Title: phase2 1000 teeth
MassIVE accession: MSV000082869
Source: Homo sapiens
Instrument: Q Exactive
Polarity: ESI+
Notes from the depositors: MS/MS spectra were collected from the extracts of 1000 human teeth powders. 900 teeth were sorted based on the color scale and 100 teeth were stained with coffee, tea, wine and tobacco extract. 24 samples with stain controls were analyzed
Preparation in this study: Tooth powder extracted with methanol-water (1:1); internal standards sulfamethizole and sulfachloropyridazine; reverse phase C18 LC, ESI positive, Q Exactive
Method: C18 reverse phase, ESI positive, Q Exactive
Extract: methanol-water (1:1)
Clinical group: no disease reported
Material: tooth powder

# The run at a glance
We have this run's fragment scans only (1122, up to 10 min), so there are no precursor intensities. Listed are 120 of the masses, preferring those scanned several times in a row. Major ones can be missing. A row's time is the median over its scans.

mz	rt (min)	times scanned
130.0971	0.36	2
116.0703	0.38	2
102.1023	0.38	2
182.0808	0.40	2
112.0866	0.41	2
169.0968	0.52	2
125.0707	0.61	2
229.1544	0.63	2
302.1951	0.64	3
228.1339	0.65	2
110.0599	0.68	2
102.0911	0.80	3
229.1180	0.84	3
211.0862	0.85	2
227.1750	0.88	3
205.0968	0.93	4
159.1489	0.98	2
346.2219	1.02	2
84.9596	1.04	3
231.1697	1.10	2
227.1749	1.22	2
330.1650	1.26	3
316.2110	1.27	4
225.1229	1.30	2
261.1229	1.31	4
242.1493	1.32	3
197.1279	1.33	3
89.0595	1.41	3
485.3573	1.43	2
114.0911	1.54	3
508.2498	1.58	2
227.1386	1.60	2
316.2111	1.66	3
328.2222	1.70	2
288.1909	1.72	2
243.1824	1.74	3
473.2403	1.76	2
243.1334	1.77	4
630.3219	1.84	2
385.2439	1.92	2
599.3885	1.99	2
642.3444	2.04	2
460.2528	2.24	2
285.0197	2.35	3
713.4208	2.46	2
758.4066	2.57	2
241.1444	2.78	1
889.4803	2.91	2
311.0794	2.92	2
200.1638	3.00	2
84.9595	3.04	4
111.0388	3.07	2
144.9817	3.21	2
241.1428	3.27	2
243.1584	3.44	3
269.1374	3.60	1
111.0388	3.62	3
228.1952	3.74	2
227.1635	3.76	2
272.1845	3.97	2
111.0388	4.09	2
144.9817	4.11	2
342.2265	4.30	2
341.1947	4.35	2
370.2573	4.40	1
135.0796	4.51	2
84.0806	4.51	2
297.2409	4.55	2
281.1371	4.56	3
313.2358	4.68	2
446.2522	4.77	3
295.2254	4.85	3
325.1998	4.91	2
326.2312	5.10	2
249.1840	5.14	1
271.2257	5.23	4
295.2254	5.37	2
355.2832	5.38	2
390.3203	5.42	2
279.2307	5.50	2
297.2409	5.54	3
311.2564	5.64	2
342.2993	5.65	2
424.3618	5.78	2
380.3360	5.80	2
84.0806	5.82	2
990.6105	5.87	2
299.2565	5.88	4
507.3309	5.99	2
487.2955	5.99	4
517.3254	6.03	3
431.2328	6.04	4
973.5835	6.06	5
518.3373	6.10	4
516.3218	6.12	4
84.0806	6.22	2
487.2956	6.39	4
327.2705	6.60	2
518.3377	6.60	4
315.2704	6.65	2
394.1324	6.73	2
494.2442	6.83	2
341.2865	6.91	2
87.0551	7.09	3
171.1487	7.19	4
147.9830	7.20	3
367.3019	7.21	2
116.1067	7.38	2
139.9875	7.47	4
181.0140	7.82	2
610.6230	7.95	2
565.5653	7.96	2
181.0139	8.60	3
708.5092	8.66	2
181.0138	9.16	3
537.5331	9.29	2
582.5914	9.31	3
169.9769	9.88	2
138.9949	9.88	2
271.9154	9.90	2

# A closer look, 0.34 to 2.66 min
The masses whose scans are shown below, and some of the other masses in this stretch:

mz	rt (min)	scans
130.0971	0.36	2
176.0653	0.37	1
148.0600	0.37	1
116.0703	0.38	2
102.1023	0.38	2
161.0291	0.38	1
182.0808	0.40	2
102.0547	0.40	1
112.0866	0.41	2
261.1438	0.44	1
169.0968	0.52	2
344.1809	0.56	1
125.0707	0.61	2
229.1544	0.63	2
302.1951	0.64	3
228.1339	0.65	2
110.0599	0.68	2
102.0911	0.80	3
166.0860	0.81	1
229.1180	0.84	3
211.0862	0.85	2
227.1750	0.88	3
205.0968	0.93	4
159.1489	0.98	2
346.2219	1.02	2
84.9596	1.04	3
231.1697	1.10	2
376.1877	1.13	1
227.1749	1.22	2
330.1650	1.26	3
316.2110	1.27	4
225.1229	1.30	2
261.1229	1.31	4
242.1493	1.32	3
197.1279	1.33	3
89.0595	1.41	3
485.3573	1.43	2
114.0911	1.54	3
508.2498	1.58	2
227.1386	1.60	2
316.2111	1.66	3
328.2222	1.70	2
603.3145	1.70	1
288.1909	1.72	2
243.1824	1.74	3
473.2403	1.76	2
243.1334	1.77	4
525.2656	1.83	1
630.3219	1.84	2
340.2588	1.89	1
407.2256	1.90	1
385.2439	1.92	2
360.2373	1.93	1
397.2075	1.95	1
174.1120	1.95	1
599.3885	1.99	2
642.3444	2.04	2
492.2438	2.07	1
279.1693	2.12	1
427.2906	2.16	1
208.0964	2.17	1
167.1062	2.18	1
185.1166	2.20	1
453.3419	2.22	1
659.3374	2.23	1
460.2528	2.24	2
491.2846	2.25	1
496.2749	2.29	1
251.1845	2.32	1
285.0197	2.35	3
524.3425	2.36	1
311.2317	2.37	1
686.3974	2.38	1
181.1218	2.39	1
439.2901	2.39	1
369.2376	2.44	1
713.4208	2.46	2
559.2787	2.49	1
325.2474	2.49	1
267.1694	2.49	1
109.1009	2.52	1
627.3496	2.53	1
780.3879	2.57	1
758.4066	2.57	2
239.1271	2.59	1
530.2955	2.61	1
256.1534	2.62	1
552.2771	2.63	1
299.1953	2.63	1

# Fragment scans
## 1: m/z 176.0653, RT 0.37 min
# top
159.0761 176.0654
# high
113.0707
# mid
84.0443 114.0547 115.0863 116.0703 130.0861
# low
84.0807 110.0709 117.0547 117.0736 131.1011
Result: Best ion formula, uncertain: C5H10N3O4+. The call may need more than this one scan.

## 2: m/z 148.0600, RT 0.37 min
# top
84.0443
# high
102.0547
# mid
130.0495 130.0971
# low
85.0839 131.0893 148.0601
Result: [M+H]+ of C5H9NO4, probably glutamic acid, NC(CCC(=O)O)C(=O)O. Class: Carboxylic acids and derivatives.
Assigned peaks:
m/z 84.0443 C4H6NO+
m/z 102.0547 C4H8NO2+
m/z 130.0495 C5H8NO3+
m/z 148.0601 C5H10NO4+ (precursor)
Chance of each structure for C5H9NO4 [M+H]+:
glutamic acid, NC(CCC(=O)O)C(=O)O 0.75
other 0.25

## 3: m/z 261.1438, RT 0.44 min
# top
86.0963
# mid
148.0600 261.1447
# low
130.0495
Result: Likely formula C11H20N2O5 ([M+H]+, ion C11H21N2O5+). Class: Carboxylic acids and derivatives.
Assigned peaks:
m/z 86.0963 C5H12N+
m/z 130.0495 C5H8NO3+
m/z 148.0600 C5H10NO4+
m/z 261.1447 C11H21N2O5+ (precursor)
Chance of each structure for C11H20N2O5 [M+H]+:
Isoleucylglutamate, CCC(C)C(N)C(=O)NC(CCC(=O)O)C(=O)O 0.16
Leu-Glu, CC(C)CC(N)C(=O)NC(CCC(=O)O)C(=O)O 0.08
other 0.76

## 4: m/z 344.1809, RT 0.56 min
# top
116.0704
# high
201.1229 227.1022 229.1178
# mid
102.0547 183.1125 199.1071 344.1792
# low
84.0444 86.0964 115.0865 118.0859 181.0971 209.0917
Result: [M+H]+ of C15H25N3O6; probably Glu-Val-Pro, CC(C)C(NC(=O)C(N)CCC(=O)O)C(=O)N1CCCC1C(=O)O or a near isomer. Class: Carboxylic acids and derivatives.
Assigned peaks:
m/z 84.0444 C4H6NO+
m/z 86.0964 C5H12N+
m/z 102.0547 C4H8NO2+
m/z 116.0704 C5H10NO2+
m/z 118.0859 C5H12NO2+
m/z 183.1125 C9H15N2O2+
m/z 199.1071 C9H15N2O3+
m/z 201.1229 C9H17N2O3+
m/z 209.0917 C10H13N2O3+
m/z 227.1022 C10H15N2O4+
m/z 229.1178 C10H17N2O4+
m/z 344.1792 C15H26N3O6+ (precursor)

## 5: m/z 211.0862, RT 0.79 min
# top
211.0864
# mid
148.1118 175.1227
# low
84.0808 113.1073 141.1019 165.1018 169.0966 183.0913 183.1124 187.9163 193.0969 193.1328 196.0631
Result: Best ion formula, uncertain: C13H11N2O+. The call may need more than this one scan.

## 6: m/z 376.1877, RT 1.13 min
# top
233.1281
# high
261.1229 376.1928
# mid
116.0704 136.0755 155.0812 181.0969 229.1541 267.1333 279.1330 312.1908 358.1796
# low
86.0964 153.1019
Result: Tentatively Pro-Tyr-Pro, O=C(NC(Cc1ccc(O)cc1)C(=O)N1CCCC1C(=O)O)C1CCCN1 or a related isomer (C19H25N3O5, [M+H]+).
Assigned peaks:
m/z 86.0964 C5H12N+
m/z 116.0704 C5H10NO2+
m/z 136.0755 C8H10NO+
m/z 153.1019 C8H13N2O+
m/z 155.0812 C7H11N2O2+
m/z 181.0969 C9H13N2O2+
m/z 229.1541 C11H21N2O3+
m/z 233.1281 C13H17N2O2+
m/z 261.1229 C14H17N2O3+
m/z 267.1333 C13H19N2O4+
m/z 279.1330 C14H19N2O4+

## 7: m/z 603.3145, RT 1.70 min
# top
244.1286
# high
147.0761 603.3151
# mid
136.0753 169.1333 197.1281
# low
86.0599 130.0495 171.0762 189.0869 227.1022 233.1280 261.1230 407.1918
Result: [M+H]+ of C29H42N6O8; probably CC(C)C(N)C(=O)N1CCCC1C(=O)NC(Cc1ccc(O)cc1)C(=O)N1CCCC1C(=O)NC(CCC(N)=O)C(=O)O or a near isomer. Class: Polypeptides.
Assigned peaks:
m/z 86.0599 C4H8NO+
m/z 130.0495 C5H8NO3+
m/z 136.0753 C8H10NO+
m/z 147.0761 C5H11N2O3+
m/z 169.1333 C9H17N2O+
m/z 171.0762 C7H11N2O3+
m/z 197.1281 C10H17N2O2+
m/z 227.1022 C10H15N2O4+
m/z 233.1280 C13H17N2O2+
m/z 244.1286 C10H18N3O4+
m/z 261.1230 C14H17N2O3+
m/z 407.1918 C19H27N4O6+
m/z 603.3151 C29H43N6O8+ (precursor)

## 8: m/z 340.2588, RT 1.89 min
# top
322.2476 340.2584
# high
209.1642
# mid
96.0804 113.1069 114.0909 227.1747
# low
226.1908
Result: [M+H]+ of C18H33N3O3, probably O=C1CCCCCNC(=O)CCCCCNC(=O)CCCCCN1. Class: Lactams.
Assigned peaks:
m/z 96.0804 C6H10N+
m/z 113.1069 C6H13N2+
m/z 114.0909 C6H12NO+
m/z 209.1642 C12H21N2O+
m/z 226.1908 C12H24N3O+
m/z 227.1747 C12H23N2O2+
m/z 322.2476 C18H32N3O2+
m/z 340.2584 C18H34N3O3+ (precursor)
Chance of each structure for C18H33N3O3 [M+H]+:
O=C1CCCCCNC(=O)CCCCCNC(=O)CCCCCN1 0.75
other 0.25

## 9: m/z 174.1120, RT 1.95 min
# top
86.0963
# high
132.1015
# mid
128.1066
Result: Tentatively N-acetyl-l-leucine, CC(=O)NC(CC(C)C)C(=O)O or a related isomer (C8H15NO3, [M+H]+). Class: Carboxylic acids and derivatives.
Assigned peaks:
m/z 86.0963 C5H12N+
m/z 128.1066 C7H14NO+
m/z 132.1015 C6H14NO2+

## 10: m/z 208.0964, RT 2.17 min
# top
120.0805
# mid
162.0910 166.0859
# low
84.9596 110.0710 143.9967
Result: Neutral formula C11H13NO3 ([M+H]+); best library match N-acetylphenylalanine, SMILES CC(=O)NC(Cc1ccccc1)C(=O)O. Class: Organic acids and derivatives / Carboxylic acids and derivatives.
Assigned peaks:
m/z 120.0805 C8H10N+ phenylalanine immonium
m/z 162.0910 C10H12NO+
m/z 166.0859 C9H12NO2+

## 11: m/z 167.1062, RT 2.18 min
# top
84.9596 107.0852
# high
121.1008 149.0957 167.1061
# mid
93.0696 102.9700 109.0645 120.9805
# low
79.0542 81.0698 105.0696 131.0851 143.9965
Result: Composition C10H15O2+; not identified further. May be an in-source fragment.
Assigned peaks:
m/z 79.0542 C6H7+
m/z 81.0698 C6H9+
m/z 93.0696 C7H9+
m/z 105.0696 C8H9+
m/z 107.0852 C8H11+
m/z 109.0645 C7H9O+
m/z 121.1008 C9H13+
m/z 131.0851 C10H11+
m/z 149.0957 C10H13O+
m/z 167.1061 C10H15O2+ (precursor)

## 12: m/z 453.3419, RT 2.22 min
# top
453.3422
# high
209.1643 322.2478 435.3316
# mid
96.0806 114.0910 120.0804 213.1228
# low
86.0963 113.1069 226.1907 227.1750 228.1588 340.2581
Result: Composition C24H45N4O4+; not identified further. Class: Lactams.
Assigned peaks:
m/z 86.0963 C5H12N+
m/z 96.0806 C6H10N+
m/z 113.1069 C6H13N2+
m/z 114.0910 C6H12NO+
m/z 120.0804 C8H10N+
m/z 209.1643 C12H21N2O+
m/z 213.1228 C10H17N2O3+
m/z 226.1907 C12H24N3O+
m/z 227.1750 C12H23N2O2+
m/z 228.1588 C12H22NO3+
m/z 322.2478 C18H32N3O2+
m/z 340.2581 C18H34N3O3+
m/z 435.3316 C24H43N4O3+
m/z 453.3422 C24H45N4O4+ (precursor)

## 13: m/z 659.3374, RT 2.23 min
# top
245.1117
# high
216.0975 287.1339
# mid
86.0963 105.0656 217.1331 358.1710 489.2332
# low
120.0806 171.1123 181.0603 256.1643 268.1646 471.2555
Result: Tentatively CC(NC(=O)C(N)C(C)C)C(=O)N1CCCC1C(=O)NC(Cc1ccccc1)C(=O)N1CCCC1C(=O)NC(CCC(=O)O)C(=O)O or a related isomer (C32H46N6O9, [M+H]+). Class: Carboxylic acids and derivatives.
Assigned peaks:
m/z 86.0963 C5H12N+
m/z 105.0656 C3H9N2O2+
m/z 120.0806 C8H10N+
m/z 171.1123 C8H15N2O2+
m/z 181.0603 C8H9N2O3+
m/z 216.0975 C8H14N3O4+
m/z 217.1331 C13H17N2O+
m/z 245.1117 C10H17N2O5+
m/z 256.1643 C12H22N3O3+
m/z 268.1646 C13H22N3O3+
m/z 358.1710 C14H24N5O6+
m/z 489.2332 C24H33N4O7+

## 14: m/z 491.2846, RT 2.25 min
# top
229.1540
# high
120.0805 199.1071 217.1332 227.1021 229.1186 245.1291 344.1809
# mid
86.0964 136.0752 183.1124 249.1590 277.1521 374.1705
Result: Best ion formula, uncertain: C25H39N4O6+.
Assigned peaks:
m/z 86.0964 C5H12N+
m/z 120.0805 C8H10N+
m/z 136.0752 C8H10NO+
m/z 183.1124 C9H15N2O2+
m/z 199.1071 C9H15N2O3+
m/z 217.1332 C13H17N2O+
m/z 227.1021 C10H15N2O4+
m/z 229.1186 C10H17N2O4+
m/z 229.1540 C11H21N2O3+
m/z 245.1291 C14H17N2O2+
m/z 249.1590 C14H21N2O2+
m/z 344.1809 C15H26N3O6+
m/z 374.1705 C19H24N3O5+

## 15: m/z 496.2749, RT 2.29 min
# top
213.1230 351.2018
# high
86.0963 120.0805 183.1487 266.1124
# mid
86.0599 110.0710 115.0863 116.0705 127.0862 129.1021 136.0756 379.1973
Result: Likely formula C23H37N5O7 ([M+H]+, ion C23H38N5O7+). Class: Polypeptides. This scan alone may not settle the call.
Assigned peaks:
m/z 86.0599 C4H8NO+
m/z 86.0963 C5H12N+
m/z 110.0710 C5H8N3+
m/z 115.0863 C5H11N2O+
m/z 116.0705 C5H10NO2+
m/z 120.0805 C8H10N+
m/z 127.0862 C6H11N2O+
m/z 129.1021 C6H13N2O+
m/z 136.0756 C8H10NO+
m/z 183.1487 C10H19N2O+
m/z 213.1230 C10H17N2O3+
m/z 266.1124 C12H16N3O4+
m/z 351.2018 C17H27N4O4+
m/z 379.1973 C18H27N4O5+
Chance of each structure for C23H37N5O7 [M+H]+:
CCC(C)C(NC(=O)C1CCCN1C(=O)CNC(=O)C1CCC(=O)N1)C(=O)NC(C(=O)O)C(C)C (in silico) 0.13
CC(C)CC(NC(=O)C1CCCN1C(=O)CNC(=O)C1CCC(=O)N1)C(=O)NC(C(=O)O)C(C)C (in silico) 0.03
other 0.84

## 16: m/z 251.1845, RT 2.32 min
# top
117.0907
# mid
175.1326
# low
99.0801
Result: Likely formula C12H26O5 ([M+H]+, ion C12H27O5+). Class: Organooxygen compounds.
Assigned peaks:
m/z 99.0801 C6H11O+
m/z 117.0907 C6H13O2+
m/z 175.1326 C9H19O3+
Chance of each structure for C12H26O5 [M+H]+:
CC(O)COCC(C)OC(C)COCC(C)O 0.29
Tetrapropylene glycol, CC(O)COC(C)COC(C)COC(C)CO 0.18
CC(O)COC(C)COCC(C)OCC(C)O 0.17
1-[2-[2-(2-hydroxypropoxy)propoxy]propoxy]propan-2-ol, CC(O)COCC(C)OCC(C)OCC(C)O 0.09
3-[3-[3-(3-hydroxypropoxy)propoxy]propoxy]propan-1-ol, OCCCOCCCOCCCOCCCO 0.09
other 0.18

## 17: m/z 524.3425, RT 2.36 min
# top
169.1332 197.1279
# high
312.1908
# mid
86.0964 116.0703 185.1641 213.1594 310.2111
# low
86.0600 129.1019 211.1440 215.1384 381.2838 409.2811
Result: Tentatively CC(C)CC(NC(=O)C(N)C(C)C)C(=O)N1CCCC1C(=O)NC(C(=O)N1CCCC1C(=O)O)C(C)C or a related isomer (C26H45N5O6, [M+H]+). Class: Polypeptides.
Assigned peaks:
m/z 86.0600 C4H8NO+
m/z 86.0964 C5H12N+
m/z 116.0703 C5H10NO2+
m/z 129.1019 C6H13N2O+
m/z 169.1332 C9H17N2O+
m/z 185.1641 C10H21N2O+
m/z 197.1279 C10H17N2O2+
m/z 211.1440 C11H19N2O2+
m/z 213.1594 C11H21N2O2+
m/z 215.1384 C10H19N2O3+
m/z 310.2111 C16H28N3O3+
m/z 312.1908 C15H26N3O4+
m/z 381.2838 C20H37N4O3+

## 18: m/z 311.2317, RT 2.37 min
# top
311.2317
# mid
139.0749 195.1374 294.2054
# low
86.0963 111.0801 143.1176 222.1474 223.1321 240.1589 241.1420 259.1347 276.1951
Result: Composition C17H31N2O3+; not identified further.
Assigned peaks:
m/z 86.0963 C5H12N+
m/z 111.0801 C7H11O+
m/z 139.0749 C8H11O2+
m/z 143.1176 C7H15N2O+
m/z 195.1374 C12H19O2+
m/z 222.1474 C13H20NO2+
m/z 223.1321 C13H19O3+
m/z 240.1589 C13H22NO3+
m/z 276.1951 C17H26NO2+
m/z 294.2054 C17H28NO3+
m/z 311.2317 C17H31N2O3+ (precursor)

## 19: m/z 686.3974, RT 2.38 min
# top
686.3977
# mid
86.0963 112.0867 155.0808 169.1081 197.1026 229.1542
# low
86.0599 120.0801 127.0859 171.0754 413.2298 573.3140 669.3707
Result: Tentatively CCC(C)C(NC(=O)C1CCCN1C(=O)C(Cc1ccccc1)NC(=O)C1CCCN1C(=O)CNC(=O)C(N)CCCNC(=N)N)C(=O)O or a related isomer (C33H51N9O7, [M+H]+). Class: Polypeptides.
Assigned peaks:
m/z 86.0599 C4H8NO+
m/z 86.0963 C5H12N+
m/z 112.0867 C5H10N3+
m/z 120.0801 C8H10N+
m/z 127.0859 C6H11N2O+
m/z 155.0808 C7H11N2O2+
m/z 169.1081 C7H13N4O+
m/z 171.0754 C7H11N2O3+
m/z 197.1026 C8H13N4O2+
m/z 229.1542 C11H21N2O3+
m/z 573.3140 C27H41N8O6+
m/z 669.3707 C33H49N8O7+
m/z 686.3977 C33H52N9O7+ (precursor)

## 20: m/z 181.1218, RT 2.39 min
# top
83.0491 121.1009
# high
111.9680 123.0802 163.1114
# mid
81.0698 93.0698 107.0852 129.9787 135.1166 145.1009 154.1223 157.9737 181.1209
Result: Composition C11H17O2+; not identified further.
Assigned peaks:
m/z 81.0698 C6H9+
m/z 83.0491 C5H7O+
m/z 93.0698 C7H9+
m/z 107.0852 C8H11+
m/z 121.1009 C9H13+
m/z 123.0802 C8H11O+
m/z 135.1166 C10H15+
m/z 145.1009 C11H13+
m/z 163.1114 C11H15O+
m/z 181.1209 C11H17O2+ (precursor)

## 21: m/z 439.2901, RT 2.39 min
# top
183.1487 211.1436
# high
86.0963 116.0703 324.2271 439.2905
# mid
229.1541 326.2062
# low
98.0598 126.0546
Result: Likely formula C22H38N4O5 ([M+H]+, ion C22H39N4O5+). Class: Polypeptides.
Assigned peaks:
m/z 86.0963 C5H12N+
m/z 98.0598 C5H8NO+
m/z 116.0703 C5H10NO2+
m/z 126.0546 C6H8NO2+
m/z 183.1487 C10H19N2O+
m/z 211.1436 C11H19N2O2+
m/z 229.1541 C11H21N2O3+
m/z 324.2271 C17H30N3O3+
m/z 326.2062 C16H28N3O4+
m/z 439.2905 C22H39N4O5+ (precursor)
Chance of each structure for C22H38N4O5 [M+H]+:
CC(C)CC(N)C(=O)N1CCCC1C(=O)NC(CC(C)C)C(=O)N1CCCC1C(=O)O (in silico) 0.07
CCC(C)C(N)C(=O)N1CCCC1C(=O)NC(CC(C)C)C(=O)N1CCCC1C(=O)O (in silico) 0.04
CCC(C)C(NC(=O)C1CCCN1C(=O)C(N)CC(C)C)C(=O)N1CCCC1C(=O)O (in silico) 0.03
other 0.86

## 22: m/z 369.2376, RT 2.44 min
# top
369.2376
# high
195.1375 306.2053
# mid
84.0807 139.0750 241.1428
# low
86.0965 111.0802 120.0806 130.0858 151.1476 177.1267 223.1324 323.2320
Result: Composition C19H33N2O5+; not identified further. Class: Carboxylic acids and derivatives.
Assigned peaks:
m/z 84.0807 C5H10N+
m/z 86.0965 C5H12N+
m/z 111.0802 C7H11O+
m/z 120.0806 C8H10N+
m/z 130.0858 C6H12NO2+
m/z 139.0750 C8H11O2+
m/z 151.1476 C11H19+
m/z 177.1267 C12H17O+
m/z 195.1375 C12H19O2+
m/z 223.1324 C13H19O3+
m/z 241.1428 C13H21O4+
m/z 306.2053 C18H28NO3+
m/z 323.2320 C18H31N2O3+
m/z 369.2376 C19H33N2O5+ (precursor)

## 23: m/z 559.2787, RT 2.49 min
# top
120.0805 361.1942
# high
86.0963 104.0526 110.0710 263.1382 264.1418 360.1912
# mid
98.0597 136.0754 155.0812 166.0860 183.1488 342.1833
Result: By mass alone: 155.0812 C7H11N2O2+, 136.0754 C8H10NO+, 120.0805 C8H10N+, 110.0710 C5H8N3+, 98.0597 C5H8NO+, 86.0963 C5H12N+. Often a marker: 136.0754 (tyrosine immonium), 120.0805 (phenylalanine immonium), 110.0710 (histidine immonium); isomers are possible. No formula scored well. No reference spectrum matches.

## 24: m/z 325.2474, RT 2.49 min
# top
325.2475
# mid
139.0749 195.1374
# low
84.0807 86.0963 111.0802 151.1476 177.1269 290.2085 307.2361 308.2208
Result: Composition C18H33N2O3+; not identified further.
Assigned peaks:
m/z 84.0807 C5H10N+
m/z 86.0963 C5H12N+
m/z 111.0802 C7H11O+
m/z 139.0749 C8H11O2+
m/z 151.1476 C11H19+
m/z 177.1269 C12H17O+
m/z 195.1374 C12H19O2+
m/z 307.2361 C18H31N2O2+
m/z 308.2208 C18H30NO3+
m/z 325.2475 C18H33N2O3+ (precursor)

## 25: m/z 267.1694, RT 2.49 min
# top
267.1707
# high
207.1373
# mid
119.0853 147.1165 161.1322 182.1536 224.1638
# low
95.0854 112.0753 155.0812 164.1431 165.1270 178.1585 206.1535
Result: Composition C14H23N2O3+; not identified further. Class: Diazines.
Assigned peaks:
m/z 95.0854 C7H11+
m/z 112.0753 C6H10NO+
m/z 119.0853 C9H11+
m/z 147.1165 C11H15+
m/z 155.0812 C7H11N2O2+
m/z 161.1322 C12H17+
m/z 164.1431 C11H18N+
m/z 165.1270 C11H17O+
m/z 178.1585 C12H20N+
m/z 182.1536 C11H20NO+
m/z 206.1535 C13H20NO+
m/z 207.1373 C13H19O2+
m/z 224.1638 C13H22NO2+
m/z 267.1707 C14H23N2O3+ (precursor)

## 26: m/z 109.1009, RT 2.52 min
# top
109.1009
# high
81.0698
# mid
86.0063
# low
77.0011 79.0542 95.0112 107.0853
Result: Composition C8H13+; not identified further.

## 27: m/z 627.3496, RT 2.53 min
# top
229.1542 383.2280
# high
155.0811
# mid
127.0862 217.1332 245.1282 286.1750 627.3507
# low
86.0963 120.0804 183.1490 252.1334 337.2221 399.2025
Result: [M+H]+ of C32H46N6O7; probably Isoleucine, L-prolyl-phenylalanyl-prolylglycyl-prolyl-, CCC(C)C(NC(=O)C1CCCN1C(=O)CNC(=O)C1CCCN1C(=O)C(Cc1ccccc1)NC(=O)C1CCCN1)C(=O)O or a near isomer. Class: Polypeptides.
Assigned peaks:
m/z 86.0963 C5H12N+
m/z 120.0804 C8H10N+
m/z 127.0862 C6H11N2O+
m/z 155.0811 C7H11N2O2+
m/z 183.1490 C10H19N2O+
m/z 217.1332 C13H17N2O+
m/z 229.1542 C11H21N2O3+
m/z 245.1282 C14H17N2O2+
m/z 252.1334 C12H18N3O3+
m/z 286.1750 C13H24N3O4+
m/z 383.2280 C18H31N4O5+
m/z 399.2025 C21H27N4O4+
m/z 627.3507 C32H47N6O7+ (precursor)

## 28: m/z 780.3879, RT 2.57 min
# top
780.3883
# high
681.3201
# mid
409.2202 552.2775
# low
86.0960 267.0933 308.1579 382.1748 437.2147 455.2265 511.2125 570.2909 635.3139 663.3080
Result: Likely formula C37H55N7O10 ([M+Na]+, ion C37H55N7NaO10+). Class: Carboxylic acids and derivatives.
Assigned peaks:
m/z 86.0960 C5H12N+
m/z 635.3139 C31H44N6NaO7+
m/z 663.3080 C32H44N6NaO8+
m/z 780.3883 C37H55N7NaO10+ (precursor)
Chance of each structure for C37H55N7O10 [M+Na]+:
CC(NC(=O)C(N)C(C)C)C(=O)N1CCCC1C(=O)NC(Cc1ccccc1)C(=O)N1CCCC1C(=O)NC(CCC(=O)O)C(=O)NC(C(=O)O)C(C)C (in silico) 0.21
other 0.79

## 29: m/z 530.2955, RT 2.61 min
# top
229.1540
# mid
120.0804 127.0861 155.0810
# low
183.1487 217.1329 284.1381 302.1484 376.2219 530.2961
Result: Likely formula C27H39N5O6 ([M+H]+, ion C27H40N5O6+). Class: Polypeptides.
Assigned peaks:
m/z 120.0804 C8H10N+
m/z 127.0861 C6H11N2O+
m/z 155.0810 C7H11N2O2+
m/z 229.1540 C11H21N2O3+
m/z 284.1381 C16H18N3O2+
m/z 302.1484 C16H20N3O3+
m/z 376.2219 C20H30N3O4+
m/z 530.2961 C27H40N5O6+ (precursor)
Chance of each structure for C27H39N5O6 [M+H]+:
CCC(C)C(NC(=O)C1CCCN1C(=O)C(Cc1ccccc1)NC(=O)C1CCCN1C(=O)CN)C(=O)O 0.49
CC(C)CC(NC(=O)C1CCCN1C(=O)C(Cc1ccccc1)NC(=O)C1CCCN1C(=O)CN)C(=O)O 0.21
other 0.30

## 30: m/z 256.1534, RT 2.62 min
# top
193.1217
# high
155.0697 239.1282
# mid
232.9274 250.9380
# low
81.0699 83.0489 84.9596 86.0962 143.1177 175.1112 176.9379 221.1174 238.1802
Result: Likely formula C13H18O4 ([M+NH4]+, ion C13H22NO4+).
Assigned peaks:
m/z 81.0699 C6H9+
m/z 155.0697 C8H11O3+
m/z 193.1217 C12H17O2+
m/z 221.1174 C13H17O3+
m/z 239.1282 C13H19O4+

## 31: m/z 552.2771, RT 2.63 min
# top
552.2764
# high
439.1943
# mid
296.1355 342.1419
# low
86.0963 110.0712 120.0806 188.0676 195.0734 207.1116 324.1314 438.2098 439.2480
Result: Appears at about the same time as scan 29, and the two masses fit one molecule, C27H39N5O6, as [M+H]+ there and [M+Na]+ here. Tentatively CC(C)CC(NC(=O)C1CCCN1C(=O)C(Cc1ccccc1)NC(=O)C1CCCN1C(=O)CN)C(=O)O or a related isomer (C27H39N5O6, [M+Na]+). Class: Polypeptides.
Assigned peaks:
m/z 86.0963 C5H12N+
m/z 110.0712 C5H8N3+
m/z 120.0806 C8H10N+
m/z 195.0734 C7H12N2NaO3+
m/z 207.1116 C11H15N2O2+
m/z 324.1314 C16H19N3NaO3+
m/z 342.1419 C16H21N3NaO4+
m/z 438.2098 C21H29N5NaO4+
m/z 552.2764 C27H39N5NaO6+ (precursor)

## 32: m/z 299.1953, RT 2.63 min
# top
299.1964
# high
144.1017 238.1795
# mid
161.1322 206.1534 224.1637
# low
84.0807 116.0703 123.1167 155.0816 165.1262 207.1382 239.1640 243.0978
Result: Best ion formula, uncertain: C15H27N2O4+. Another ion of the same compound would help confirm this.
Assigned peaks:
m/z 84.0807 C5H10N+
m/z 116.0703 C5H10NO2+
m/z 123.1167 C9H15+
m/z 144.1017 C7H14NO2+
m/z 155.0816 C7H11N2O2+
m/z 161.1322 C12H17+
m/z 165.1262 C11H17O+
m/z 206.1534 C13H20NO+
m/z 207.1382 C13H19O2+
m/z 224.1637 C13H22NO2+
m/z 238.1795 C14H24NO2+
m/z 239.1640 C14H23O3+
m/z 299.1964 C15H27N2O4+ (precursor)

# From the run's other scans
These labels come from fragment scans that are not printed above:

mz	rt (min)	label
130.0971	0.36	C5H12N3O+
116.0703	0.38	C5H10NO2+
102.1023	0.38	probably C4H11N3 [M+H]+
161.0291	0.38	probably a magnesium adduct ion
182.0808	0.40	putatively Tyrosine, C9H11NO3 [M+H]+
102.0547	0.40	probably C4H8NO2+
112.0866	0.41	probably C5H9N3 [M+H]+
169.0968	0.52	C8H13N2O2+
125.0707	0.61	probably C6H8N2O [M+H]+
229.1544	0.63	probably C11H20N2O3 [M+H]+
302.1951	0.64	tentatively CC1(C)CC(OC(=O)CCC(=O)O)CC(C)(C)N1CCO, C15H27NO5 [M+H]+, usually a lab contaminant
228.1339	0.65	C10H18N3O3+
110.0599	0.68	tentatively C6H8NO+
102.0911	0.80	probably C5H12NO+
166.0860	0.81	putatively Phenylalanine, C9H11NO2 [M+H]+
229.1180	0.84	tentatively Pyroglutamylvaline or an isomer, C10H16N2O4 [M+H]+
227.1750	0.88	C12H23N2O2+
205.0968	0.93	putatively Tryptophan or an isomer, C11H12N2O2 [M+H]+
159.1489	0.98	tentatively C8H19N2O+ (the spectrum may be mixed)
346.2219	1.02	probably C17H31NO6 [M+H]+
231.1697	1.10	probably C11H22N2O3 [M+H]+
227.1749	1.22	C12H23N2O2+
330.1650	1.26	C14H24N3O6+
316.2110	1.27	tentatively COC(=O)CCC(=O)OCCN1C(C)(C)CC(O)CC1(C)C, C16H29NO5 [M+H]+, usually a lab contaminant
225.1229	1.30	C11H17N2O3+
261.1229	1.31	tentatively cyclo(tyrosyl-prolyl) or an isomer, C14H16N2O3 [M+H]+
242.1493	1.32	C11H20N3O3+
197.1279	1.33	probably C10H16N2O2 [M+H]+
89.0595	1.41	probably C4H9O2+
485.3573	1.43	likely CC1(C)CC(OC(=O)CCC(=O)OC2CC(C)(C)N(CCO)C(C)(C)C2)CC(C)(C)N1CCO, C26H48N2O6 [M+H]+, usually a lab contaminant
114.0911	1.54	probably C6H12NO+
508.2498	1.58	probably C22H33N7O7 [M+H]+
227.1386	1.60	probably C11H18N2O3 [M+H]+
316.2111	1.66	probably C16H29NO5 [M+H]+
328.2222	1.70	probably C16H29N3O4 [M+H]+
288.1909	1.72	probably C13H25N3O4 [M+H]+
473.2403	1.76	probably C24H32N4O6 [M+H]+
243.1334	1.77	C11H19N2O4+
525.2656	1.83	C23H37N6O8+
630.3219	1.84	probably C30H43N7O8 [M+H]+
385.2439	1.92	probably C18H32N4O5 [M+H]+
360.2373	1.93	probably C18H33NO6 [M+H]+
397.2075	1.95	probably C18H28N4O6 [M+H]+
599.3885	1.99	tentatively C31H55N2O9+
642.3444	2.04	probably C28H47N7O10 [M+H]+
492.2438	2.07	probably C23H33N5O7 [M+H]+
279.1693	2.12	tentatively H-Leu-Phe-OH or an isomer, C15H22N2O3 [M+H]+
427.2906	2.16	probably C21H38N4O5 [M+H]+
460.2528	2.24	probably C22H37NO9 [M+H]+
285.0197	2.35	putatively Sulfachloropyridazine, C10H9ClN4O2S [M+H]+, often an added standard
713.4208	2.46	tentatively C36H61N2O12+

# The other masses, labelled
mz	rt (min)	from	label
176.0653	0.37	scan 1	tentatively C5H10N3O4+
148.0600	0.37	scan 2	likely glutamic acid, C5H9NO4 [M+H]+
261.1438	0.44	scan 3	probably C11H20N2O5 [M+H]+
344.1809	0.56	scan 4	likely Glu-Val-Pro or an isomer, C15H25N3O6 [M+H]+
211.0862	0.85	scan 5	tentatively C13H11N2O+
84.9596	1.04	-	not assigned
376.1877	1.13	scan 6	tentatively Pro-Tyr-Pro or an isomer, C19H25N3O5 [M+H]+
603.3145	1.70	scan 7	likely CC(C)C(N)C(=O)N1CCCC1C(=O)NC(Cc1ccc(O)cc1)C(=O)N1CCCC1C(=O)NC(CCC(N)=O)C(=O)O or an isomer, C29H42N6O8 [M+H]+
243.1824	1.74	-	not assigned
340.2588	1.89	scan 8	likely O=C1CCCCCNC(=O)CCCCCNC(=O)CCCCCN1, C18H33N3O3 [M+H]+, usually a lab contaminant
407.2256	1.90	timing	probably [M+Na]+ of the molecule that gives 385.2439 (C18H32N4O5)
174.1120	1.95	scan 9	tentatively N-acetyl-l-leucine or an isomer, C8H15NO3 [M+H]+
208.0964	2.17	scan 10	putatively N-acetylphenylalanine, C11H13NO3 [M+H]+
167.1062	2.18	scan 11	C10H15O2+
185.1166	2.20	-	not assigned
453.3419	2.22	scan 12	C24H45N4O4+
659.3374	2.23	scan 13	tentatively CC(NC(=O)C(N)C(C)C)C(=O)N1CCCC1C(=O)NC(Cc1ccccc1)C(=O)N1CCCC1C(=O)NC(CCC(=O)O)C(=O)O or an isomer, C32H46N6O9 [M+H]+
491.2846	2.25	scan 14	tentatively C25H39N4O6+
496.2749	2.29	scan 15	probably C23H37N5O7 [M+H]+
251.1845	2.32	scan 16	probably C12H26O5 [M+H]+
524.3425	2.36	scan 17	tentatively CC(C)CC(NC(=O)C(N)C(C)C)C(=O)N1CCCC1C(=O)NC(C(=O)N1CCCC1C(=O)O)C(C)C or an isomer, C26H45N5O6 [M+H]+
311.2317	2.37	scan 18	C17H31N2O3+
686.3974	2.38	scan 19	tentatively CCC(C)C(NC(=O)C1CCCN1C(=O)C(Cc1ccccc1)NC(=O)C1CCCN1C(=O)CNC(=O)C(N)CCCNC(=N)N)C(=O)O or an isomer, C33H51N9O7 [M+H]+
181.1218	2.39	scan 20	C11H17O2+
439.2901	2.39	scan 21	probably C22H38N4O5 [M+H]+
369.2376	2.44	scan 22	C19H33N2O5+
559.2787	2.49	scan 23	not assigned
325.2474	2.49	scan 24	C18H33N2O3+
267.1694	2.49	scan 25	C14H23N2O3+
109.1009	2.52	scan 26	probably C8H13+
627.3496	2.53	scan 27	likely Isoleucine, L-prolyl-phenylalanyl-prolylglycyl-prolyl- or an isomer, C32H46N6O7 [M+H]+
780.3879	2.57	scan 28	probably C37H55N7O10 [M+Na]+
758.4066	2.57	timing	probably [M+H]+ of the molecule that gives 780.3879 (C37H55N7O10)
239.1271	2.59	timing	probably [M+H]+ of the molecule that gives 256.1534 (C13H18O4)
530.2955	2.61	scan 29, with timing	probably [M+H]+ of the molecule that gives 552.2771 (C27H39N5O6)
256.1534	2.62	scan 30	probably C13H18O4 [M+NH4]+
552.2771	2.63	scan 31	tentatively CC(C)CC(NC(=O)C1CCCN1C(=O)C(Cc1ccccc1)NC(=O)C1CCCN1C(=O)CN)C(=O)O or an isomer, C27H39N5O6 [M+Na]+
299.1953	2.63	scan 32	tentatively C15H27N2O4+

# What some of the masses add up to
- At 1.92 min, 2 masses probably come from one molecule, C18H32N4O5: 385.2439 [M+H]+ and 407.2256 [M+Na]+.
- At 2.57 min, 2 masses probably come from one molecule, C37H55N7O10: 780.3879 [M+Na]+ and 758.4066 [M+H]+.
- At 2.62 min, 2 masses probably come from one molecule, C13H18O4: 256.1534 [M+NH4]+ and 239.1271 [M+H]+.
- At 2.63 min, 2 masses probably come from one molecule, tentatively CC(C)CC(NC(=O)C1CCCN1C(=O)C(Cc1ccccc1)NC(=O)C1CCCN1C(=O)CN)C(=O)O or an isomer (C27H39N5O6): 552.2771 [M+Na]+ and 530.2955 [M+H]+.